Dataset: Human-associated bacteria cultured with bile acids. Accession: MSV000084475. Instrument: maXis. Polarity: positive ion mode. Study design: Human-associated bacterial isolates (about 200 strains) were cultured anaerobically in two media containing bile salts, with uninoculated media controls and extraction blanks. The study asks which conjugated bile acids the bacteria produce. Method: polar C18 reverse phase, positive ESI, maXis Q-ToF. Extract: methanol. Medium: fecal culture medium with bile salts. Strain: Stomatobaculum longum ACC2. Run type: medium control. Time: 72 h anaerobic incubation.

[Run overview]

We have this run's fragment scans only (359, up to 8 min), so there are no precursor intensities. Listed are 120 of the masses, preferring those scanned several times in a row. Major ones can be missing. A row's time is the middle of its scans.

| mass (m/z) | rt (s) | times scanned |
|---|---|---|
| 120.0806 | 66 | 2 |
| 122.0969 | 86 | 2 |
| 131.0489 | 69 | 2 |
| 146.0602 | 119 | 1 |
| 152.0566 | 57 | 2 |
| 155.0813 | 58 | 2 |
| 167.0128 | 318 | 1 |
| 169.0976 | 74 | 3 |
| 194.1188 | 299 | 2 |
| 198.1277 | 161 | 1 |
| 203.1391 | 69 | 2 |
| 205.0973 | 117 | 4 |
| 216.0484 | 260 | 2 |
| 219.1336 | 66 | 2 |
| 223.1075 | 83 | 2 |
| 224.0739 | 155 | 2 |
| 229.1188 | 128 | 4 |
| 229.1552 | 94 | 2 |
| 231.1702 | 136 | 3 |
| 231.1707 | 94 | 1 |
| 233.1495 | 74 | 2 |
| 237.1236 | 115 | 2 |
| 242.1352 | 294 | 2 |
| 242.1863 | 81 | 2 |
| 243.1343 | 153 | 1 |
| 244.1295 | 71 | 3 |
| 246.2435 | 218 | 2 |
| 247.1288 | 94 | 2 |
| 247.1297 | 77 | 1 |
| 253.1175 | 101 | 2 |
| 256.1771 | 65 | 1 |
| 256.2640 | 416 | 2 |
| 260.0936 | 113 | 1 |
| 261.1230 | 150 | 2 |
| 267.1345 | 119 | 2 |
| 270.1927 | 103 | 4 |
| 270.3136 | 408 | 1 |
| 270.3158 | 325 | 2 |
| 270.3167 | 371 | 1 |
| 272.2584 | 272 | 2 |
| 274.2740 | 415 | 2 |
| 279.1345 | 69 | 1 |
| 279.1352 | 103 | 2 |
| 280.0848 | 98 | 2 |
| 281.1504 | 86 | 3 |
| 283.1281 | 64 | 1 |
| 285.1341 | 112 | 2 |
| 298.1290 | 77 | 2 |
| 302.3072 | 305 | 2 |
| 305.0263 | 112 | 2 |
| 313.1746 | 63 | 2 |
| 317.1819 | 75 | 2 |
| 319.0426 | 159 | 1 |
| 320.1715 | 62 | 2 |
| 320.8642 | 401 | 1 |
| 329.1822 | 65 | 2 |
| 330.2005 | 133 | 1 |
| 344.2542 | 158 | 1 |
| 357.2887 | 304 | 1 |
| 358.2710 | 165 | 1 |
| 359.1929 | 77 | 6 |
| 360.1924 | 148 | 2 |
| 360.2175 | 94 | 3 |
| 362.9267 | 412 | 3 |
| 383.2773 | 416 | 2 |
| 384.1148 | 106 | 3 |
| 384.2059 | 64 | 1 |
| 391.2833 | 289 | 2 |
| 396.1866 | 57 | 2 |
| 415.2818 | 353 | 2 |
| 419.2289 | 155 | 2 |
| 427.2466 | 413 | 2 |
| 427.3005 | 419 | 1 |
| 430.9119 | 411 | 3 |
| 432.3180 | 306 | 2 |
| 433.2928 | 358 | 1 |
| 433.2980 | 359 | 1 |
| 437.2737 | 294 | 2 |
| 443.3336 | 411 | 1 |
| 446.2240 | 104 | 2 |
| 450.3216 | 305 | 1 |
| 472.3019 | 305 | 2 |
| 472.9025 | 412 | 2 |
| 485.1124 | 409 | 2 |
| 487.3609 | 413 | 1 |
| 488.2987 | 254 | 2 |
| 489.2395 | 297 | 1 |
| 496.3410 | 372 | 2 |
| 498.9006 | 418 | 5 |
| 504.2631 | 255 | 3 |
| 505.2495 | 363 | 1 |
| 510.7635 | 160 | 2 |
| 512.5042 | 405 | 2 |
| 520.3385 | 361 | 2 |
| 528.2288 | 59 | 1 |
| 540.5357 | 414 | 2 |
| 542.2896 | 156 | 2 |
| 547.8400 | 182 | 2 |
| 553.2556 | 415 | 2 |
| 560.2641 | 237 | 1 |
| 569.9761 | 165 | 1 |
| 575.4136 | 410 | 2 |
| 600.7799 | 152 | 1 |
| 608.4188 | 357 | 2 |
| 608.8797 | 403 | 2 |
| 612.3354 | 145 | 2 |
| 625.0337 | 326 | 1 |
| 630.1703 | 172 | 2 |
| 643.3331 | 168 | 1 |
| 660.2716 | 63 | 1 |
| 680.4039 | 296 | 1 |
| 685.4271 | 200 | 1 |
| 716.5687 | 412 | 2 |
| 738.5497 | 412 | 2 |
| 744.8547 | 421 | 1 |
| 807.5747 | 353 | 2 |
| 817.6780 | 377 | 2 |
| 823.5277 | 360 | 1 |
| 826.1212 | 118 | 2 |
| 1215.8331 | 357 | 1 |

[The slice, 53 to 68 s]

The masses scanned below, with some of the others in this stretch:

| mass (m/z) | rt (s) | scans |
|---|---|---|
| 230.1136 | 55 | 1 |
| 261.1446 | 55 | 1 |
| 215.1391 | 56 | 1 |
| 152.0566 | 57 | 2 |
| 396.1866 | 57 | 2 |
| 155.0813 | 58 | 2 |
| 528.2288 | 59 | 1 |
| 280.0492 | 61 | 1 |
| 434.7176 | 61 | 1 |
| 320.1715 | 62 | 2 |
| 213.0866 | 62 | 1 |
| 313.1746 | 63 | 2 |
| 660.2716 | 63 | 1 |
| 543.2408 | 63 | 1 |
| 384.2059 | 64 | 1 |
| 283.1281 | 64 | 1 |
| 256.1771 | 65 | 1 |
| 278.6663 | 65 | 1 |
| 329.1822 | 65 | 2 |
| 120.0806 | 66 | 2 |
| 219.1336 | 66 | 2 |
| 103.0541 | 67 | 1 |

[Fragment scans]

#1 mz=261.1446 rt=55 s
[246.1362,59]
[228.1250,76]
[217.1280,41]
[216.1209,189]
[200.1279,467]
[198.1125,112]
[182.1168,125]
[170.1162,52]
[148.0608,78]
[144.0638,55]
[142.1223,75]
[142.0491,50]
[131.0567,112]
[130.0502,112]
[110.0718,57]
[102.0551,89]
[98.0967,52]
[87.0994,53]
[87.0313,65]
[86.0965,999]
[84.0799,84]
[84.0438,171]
C11H21N2O5+; most likely C11H20N2O5 as [M+H]+. No structure assigned. Likely class: Carboxylic acids and derivatives.
Assigned peaks:
  200.1279 = C10H18NO3+ (loss of CH3NO2)
  198.1125 = C10H16NO3+ (loss of CH5NO2)
  182.1168 = C10H16NO2+ (loss of CH5NO3)
  148.0608 = C5H10NO4+ (loss of C6H11NO)
  142.1223 = C8H16NO+ (loss of C3H5NO4)
  142.0491 = C6H8NO3+ (loss of C5H13NO2)
  130.0502 = C5H8NO3+ (loss of C6H13NO2)
  102.0551 = C4H8NO2+ (loss of C7H13NO3)
  98.0967 = C6H12N+ (loss of C5H9NO5)
  86.0965 = C5H12N+ (loss of C6H9NO5)
  84.0799 = C5H10N+ (loss of C6H11NO5)
  84.0438 = C4H6NO+ (loss of C7H15NO4)

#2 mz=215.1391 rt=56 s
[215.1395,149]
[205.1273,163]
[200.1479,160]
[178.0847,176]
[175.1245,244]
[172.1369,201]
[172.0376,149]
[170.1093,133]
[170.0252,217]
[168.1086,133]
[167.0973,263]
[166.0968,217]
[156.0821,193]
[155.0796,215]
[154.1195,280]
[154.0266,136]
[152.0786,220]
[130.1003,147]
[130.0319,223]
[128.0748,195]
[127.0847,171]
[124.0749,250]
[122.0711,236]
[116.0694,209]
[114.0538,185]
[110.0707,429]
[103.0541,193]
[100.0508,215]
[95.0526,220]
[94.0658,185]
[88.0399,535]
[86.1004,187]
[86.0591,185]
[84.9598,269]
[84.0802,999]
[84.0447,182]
Ion formula probably C10H19N2O3+. Much of the strong signal is not assigned to this ion.

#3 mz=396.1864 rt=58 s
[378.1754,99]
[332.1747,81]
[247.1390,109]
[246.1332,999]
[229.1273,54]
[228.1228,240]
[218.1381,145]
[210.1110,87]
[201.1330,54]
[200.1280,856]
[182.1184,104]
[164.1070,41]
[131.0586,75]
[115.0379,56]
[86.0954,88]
C16H30NO10+; most likely C16H29NO10 as [M+H]+. No structure assigned.
Assigned peaks:
  378.1754 = C16H28NO9+ (loss of H2O)
  246.1332 = C11H20NO5+ (loss of C5H10O5)
  228.1228 = C11H18NO4+ (loss of C5H12O6)
  218.1381 = C10H20NO4+ (loss of C6H10O6)
  200.1280 = C10H18NO3+ (loss of C6H12O7)
  182.1184 = C10H16NO2+
  164.1070 = C10H14NO+
  86.0954 = C5H12N+

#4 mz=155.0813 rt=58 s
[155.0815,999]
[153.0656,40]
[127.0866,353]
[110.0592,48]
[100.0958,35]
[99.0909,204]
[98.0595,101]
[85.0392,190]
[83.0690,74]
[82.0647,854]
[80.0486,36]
Likely Cyclo-prolylglycine, O=C1NCC(=O)N2CCCC12 or a close isomer (C7H10N2O2, [M+H]+). Likely class: Carboxylic acids and derivatives.
Assigned peaks:
  155.0815 = precursor
  127.0866 = C6H11N2O+ (loss of CO)
  110.0592 = C6H8NO+ (loss of CH3NO)
  99.0909 = C5H11N2+ (loss of C2O2)
  98.0595 = C5H8NO+ (loss of C2H3NO)
  85.0392 = C3H5N2O+ (loss of C4H6O)
  82.0647 = C5H8N+ (loss of C2H3NO2)
  80.0486 = C5H6N+ (loss of C2H5NO2)

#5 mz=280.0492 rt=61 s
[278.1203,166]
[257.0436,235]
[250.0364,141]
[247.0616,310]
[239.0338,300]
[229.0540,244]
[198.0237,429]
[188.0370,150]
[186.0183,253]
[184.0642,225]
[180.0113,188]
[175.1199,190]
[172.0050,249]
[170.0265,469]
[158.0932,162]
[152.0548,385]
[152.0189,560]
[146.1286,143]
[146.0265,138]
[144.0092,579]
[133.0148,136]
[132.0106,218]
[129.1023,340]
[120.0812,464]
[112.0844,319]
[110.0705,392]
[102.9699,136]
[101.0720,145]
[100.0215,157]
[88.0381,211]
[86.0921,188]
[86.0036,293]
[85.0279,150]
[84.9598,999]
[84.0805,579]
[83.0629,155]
Ion formula probably C9H14NO7S+. A better scan would help confirm this.

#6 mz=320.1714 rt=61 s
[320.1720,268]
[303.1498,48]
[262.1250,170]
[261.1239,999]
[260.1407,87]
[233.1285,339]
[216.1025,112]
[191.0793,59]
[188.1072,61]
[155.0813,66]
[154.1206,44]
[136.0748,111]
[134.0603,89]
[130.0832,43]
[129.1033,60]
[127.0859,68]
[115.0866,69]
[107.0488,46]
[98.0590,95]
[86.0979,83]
Tentatively N=C(N)NCCCC1NC(=O)C(Cc2ccc(O)cc2)NC1=O or a related isomer (C15H21N5O3, [M+H]+).
Assigned peaks:
  320.1720 = precursor
  261.1239 = C14H17N2O3+ (loss of CH5N3)
  260.1407 = C14H18N3O2+ (loss of CH4N2O)
  233.1285 = C13H17N2O2+ (loss of C2H5N3O)
  216.1025 = C13H14NO2+ (loss of C2H8N4O)
  188.1072 = C12H14NO+ (loss of C3H8N4O2)
  155.0813 = C7H11N2O2+ (loss of C8H11N3O)
  136.0748 = C8H10NO+ (loss of C7H12N4O2)
  134.0603 = C8H8NO+ (loss of C7H14N4O2)
  127.0859 = C6H11N2O+ (loss of C9H11N3O2)
  115.0866 = C5H11N2O+
  107.0488 = C7H7O+

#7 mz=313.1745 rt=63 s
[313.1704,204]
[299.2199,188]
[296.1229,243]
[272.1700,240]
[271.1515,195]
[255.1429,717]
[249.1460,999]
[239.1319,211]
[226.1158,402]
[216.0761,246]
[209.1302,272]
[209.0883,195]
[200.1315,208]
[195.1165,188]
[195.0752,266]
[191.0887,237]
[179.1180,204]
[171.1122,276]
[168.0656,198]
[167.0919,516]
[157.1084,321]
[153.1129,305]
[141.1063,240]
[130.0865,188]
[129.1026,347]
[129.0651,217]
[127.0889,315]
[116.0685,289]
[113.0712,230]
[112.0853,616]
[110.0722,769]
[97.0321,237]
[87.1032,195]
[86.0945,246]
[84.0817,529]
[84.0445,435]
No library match. No confident formula. Small ions: 153.1129 C7H13N4+, 130.0865 C6H12NO2+, 129.1026 C6H13N2O+, 129.0651 C5H9N2O2+, 113.0712 C5H9N2O+, 84.0817 C5H10N+, 84.0445 C4H6NO+. Possible markers: 84.0817 (lysine or pipecolate immonium), 84.0445 (glutamate or glutamine fragment).

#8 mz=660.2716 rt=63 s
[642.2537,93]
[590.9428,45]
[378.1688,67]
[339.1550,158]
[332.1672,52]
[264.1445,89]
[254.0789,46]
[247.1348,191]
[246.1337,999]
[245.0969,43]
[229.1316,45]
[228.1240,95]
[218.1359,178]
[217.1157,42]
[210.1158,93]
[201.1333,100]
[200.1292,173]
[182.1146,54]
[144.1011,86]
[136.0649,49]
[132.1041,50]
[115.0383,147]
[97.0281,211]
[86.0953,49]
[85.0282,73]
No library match. No confident formula. Small ions: 115.0383 C5H7O3+, 85.0282 C4H5O2+.

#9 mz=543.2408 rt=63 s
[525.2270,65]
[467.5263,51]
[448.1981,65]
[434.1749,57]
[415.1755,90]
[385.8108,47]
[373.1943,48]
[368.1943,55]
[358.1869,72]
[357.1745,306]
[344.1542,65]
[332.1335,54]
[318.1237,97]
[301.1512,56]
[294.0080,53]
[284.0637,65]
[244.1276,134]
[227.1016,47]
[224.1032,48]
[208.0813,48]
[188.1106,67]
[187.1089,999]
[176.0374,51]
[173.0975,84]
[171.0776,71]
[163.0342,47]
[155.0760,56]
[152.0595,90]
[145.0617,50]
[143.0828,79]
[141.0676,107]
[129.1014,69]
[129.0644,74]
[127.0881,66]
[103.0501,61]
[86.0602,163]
Composition C22H35N6O10+; not identified further. A better scan would help confirm this.

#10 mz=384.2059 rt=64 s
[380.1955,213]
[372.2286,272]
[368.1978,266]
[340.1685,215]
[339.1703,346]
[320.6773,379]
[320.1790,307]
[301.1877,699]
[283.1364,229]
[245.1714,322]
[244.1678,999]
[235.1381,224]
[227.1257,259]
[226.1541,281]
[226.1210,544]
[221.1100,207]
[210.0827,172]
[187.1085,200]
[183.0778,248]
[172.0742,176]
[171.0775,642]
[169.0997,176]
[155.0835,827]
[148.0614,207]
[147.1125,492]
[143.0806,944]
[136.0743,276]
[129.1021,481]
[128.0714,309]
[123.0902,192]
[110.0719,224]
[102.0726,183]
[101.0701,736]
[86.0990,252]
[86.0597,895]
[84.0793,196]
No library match. No confident formula. Small ions: 147.1125 C6H15N2O2+, 143.0806 C6H11N2O2+, 128.0714 C6H10NO2+, 101.0701 C4H9N2O+, 86.0597 C4H8NO+.

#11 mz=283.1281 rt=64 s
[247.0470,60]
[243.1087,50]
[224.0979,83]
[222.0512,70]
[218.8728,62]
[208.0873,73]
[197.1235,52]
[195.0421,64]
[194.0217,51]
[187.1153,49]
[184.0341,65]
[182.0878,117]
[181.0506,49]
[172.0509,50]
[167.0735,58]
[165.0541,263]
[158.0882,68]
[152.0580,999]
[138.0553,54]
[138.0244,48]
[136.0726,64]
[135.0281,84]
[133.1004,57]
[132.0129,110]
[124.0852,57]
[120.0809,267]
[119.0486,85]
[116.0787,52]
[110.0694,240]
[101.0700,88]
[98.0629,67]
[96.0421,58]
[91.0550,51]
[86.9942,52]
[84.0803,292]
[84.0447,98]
C13H19N2O5+; most likely C13H18N2O5 as [M+H]+. No structure assigned. Likely class: Carboxylic acids and derivatives. A better scan would help confirm this.
Possible structures for C13H18N2O5 [M+H]+ (probability):
  Thr-Tyr, CC(O)C(N)C(=O)NC(Cc1ccc(O)cc1)C(=O)O (0.17)
  something else (0.83)
Assigned peaks:
  165.0541 = C9H9O3+ (loss of C4H10N2O2)
  152.0580 = C7H8N2O2+•
  138.0553 = C7H8NO2+ (loss of C6H11NO3)
  135.0281 = C4H7O5+ (loss of C9H12N2)
  133.1004 = C10H13+ (loss of C3H6N2O5)
  120.0809 = C8H10N+ (loss of C5H9NO5)
  119.0486 = C8H7O+ (loss of C5H12N2O4)
  101.0700 = C4H9N2O+ (loss of C9H10O4)
  91.0550 = C7H7+ (loss of C6H12N2O5)
  84.0803 = C5H10N+ (loss of C8H9NO5)
  84.0447 = C4H6NO+ (loss of C9H13NO4)

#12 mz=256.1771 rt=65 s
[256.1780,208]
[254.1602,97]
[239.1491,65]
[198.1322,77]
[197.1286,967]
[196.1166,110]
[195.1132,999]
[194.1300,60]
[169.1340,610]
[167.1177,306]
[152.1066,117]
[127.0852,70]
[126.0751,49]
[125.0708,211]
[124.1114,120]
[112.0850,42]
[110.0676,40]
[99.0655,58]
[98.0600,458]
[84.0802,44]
Ion formula probably C11H22N5O2+. Likely class: Carboxylic acids and derivatives.
Possible structures for C11H21N5O2 [M+H]+ (probability):
  CC(C)C1NC(=O)C(CCCNC(=N)N)NC1=O (in silico) (0.16)
  something else (0.84)
Assigned peaks:
  256.1780 = precursor
  239.1491 = C11H19N4O2+ (loss of NH3)
  197.1286 = C10H17N2O2+ (loss of CH5N3)
  195.1132 = C10H15N2O2+ (loss of CH7N3)
  169.1340 = C9H17N2O+ (loss of C2H5N3O)
  167.1177 = C9H15N2O+ (loss of C2H7N3O)
  152.1066 = C9H14NO+ (loss of C2H8N4O)
  125.0708 = C6H9N2O+ (loss of C5H13N3O)
  124.1114 = C8H14N+ (loss of C3H8N4O2)
  98.0600 = C5H8NO+ (loss of C6H14N4O)
  84.0802 = C5H10N+ (loss of C6H12N4O2)

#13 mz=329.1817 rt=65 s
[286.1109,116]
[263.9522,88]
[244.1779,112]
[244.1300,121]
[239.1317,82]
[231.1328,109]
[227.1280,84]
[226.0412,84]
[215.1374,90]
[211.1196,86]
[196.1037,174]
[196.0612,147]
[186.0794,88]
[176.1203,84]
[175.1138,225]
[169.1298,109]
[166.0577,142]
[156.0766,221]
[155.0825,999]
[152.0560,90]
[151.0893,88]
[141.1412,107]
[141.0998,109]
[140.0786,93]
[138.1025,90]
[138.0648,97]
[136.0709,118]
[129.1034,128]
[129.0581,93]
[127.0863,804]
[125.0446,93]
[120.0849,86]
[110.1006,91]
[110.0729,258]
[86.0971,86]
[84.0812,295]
Ion formula probably C14H25N4O5+. A better scan would help confirm this.
Assigned peaks:
  244.1300 = C10H18N3O4+ (loss of C4H7NO)
  231.1328 = C10H19N2O4+ (loss of C4H6N2O)
  211.1196 = C9H15N4O2+ (loss of C5H10O3)
  196.0612 = C9H10NO4+ (loss of C5H15N3O)
  156.0766 = C6H10N3O2+ (loss of C8H15NO3)
  152.0560 = C4H10NO5+ (loss of C10H15N3)
  138.1025 = C7H12N3+ (loss of C7H13NO5)
  136.0709 = C3H10N3O3+ (loss of C11H15NO2)
  127.0863 = C6H11N2O+
  125.0446 = C3H9O5+
  86.0971 = C5H12N+
  84.0812 = C5H10N+

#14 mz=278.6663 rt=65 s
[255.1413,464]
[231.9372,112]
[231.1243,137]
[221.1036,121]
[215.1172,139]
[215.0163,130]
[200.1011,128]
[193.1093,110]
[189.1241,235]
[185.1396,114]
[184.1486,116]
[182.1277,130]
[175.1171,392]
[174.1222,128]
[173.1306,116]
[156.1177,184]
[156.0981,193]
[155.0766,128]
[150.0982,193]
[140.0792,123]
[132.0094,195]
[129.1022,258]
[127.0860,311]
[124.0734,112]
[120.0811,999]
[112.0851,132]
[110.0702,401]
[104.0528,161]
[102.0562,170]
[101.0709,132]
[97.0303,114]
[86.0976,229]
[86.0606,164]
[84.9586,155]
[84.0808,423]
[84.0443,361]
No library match. No confident formula.

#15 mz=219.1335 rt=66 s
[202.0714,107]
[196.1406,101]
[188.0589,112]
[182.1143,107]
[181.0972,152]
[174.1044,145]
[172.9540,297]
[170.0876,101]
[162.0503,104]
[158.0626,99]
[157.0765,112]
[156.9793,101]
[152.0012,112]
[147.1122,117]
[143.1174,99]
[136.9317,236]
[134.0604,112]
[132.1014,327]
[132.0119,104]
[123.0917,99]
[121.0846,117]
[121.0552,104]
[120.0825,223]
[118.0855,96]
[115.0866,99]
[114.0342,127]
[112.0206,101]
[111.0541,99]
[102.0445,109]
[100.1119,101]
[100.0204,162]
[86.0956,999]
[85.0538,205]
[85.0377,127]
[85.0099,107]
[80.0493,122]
Ion formula probably C9H19N2O4+. Much of the strong signal is not assigned to this ion.

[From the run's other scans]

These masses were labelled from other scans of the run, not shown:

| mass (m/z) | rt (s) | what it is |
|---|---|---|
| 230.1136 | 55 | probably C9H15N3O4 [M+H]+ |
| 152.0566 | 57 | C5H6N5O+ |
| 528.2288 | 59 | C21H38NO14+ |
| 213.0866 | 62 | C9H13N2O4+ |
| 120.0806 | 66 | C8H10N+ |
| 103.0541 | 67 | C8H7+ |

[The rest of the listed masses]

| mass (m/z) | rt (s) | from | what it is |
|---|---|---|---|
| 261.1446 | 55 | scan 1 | probably C11H20N2O5 [M+H]+ |
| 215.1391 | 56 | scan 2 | tentatively C10H19N2O3+ (the spectrum may be mixed) |
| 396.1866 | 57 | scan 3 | probably C16H29NO10 [M+H]+ |
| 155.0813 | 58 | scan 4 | likely Cyclo-prolylglycine or an isomer, C7H10N2O2 [M+H]+ |
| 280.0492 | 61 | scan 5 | tentatively C9H14NO7S+ |
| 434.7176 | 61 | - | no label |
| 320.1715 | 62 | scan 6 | tentatively N=C(N)NCCCC1NC(=O)C(Cc2ccc(O)cc2)NC1=O or an isomer, C15H21N5O3 [M+H]+ |
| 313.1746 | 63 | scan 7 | no label |
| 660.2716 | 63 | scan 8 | no label |
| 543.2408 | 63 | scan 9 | probably C22H35N6O10+ |
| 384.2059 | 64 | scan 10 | no label |
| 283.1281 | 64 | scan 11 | probably C13H18N2O5 [M+H]+ |
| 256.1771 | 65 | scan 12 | tentatively C11H22N5O2+ |
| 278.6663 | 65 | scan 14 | no label |
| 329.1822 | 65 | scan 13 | tentatively C14H25N4O5+ |
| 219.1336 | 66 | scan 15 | tentatively C9H19N2O4+ (the spectrum may be mixed) |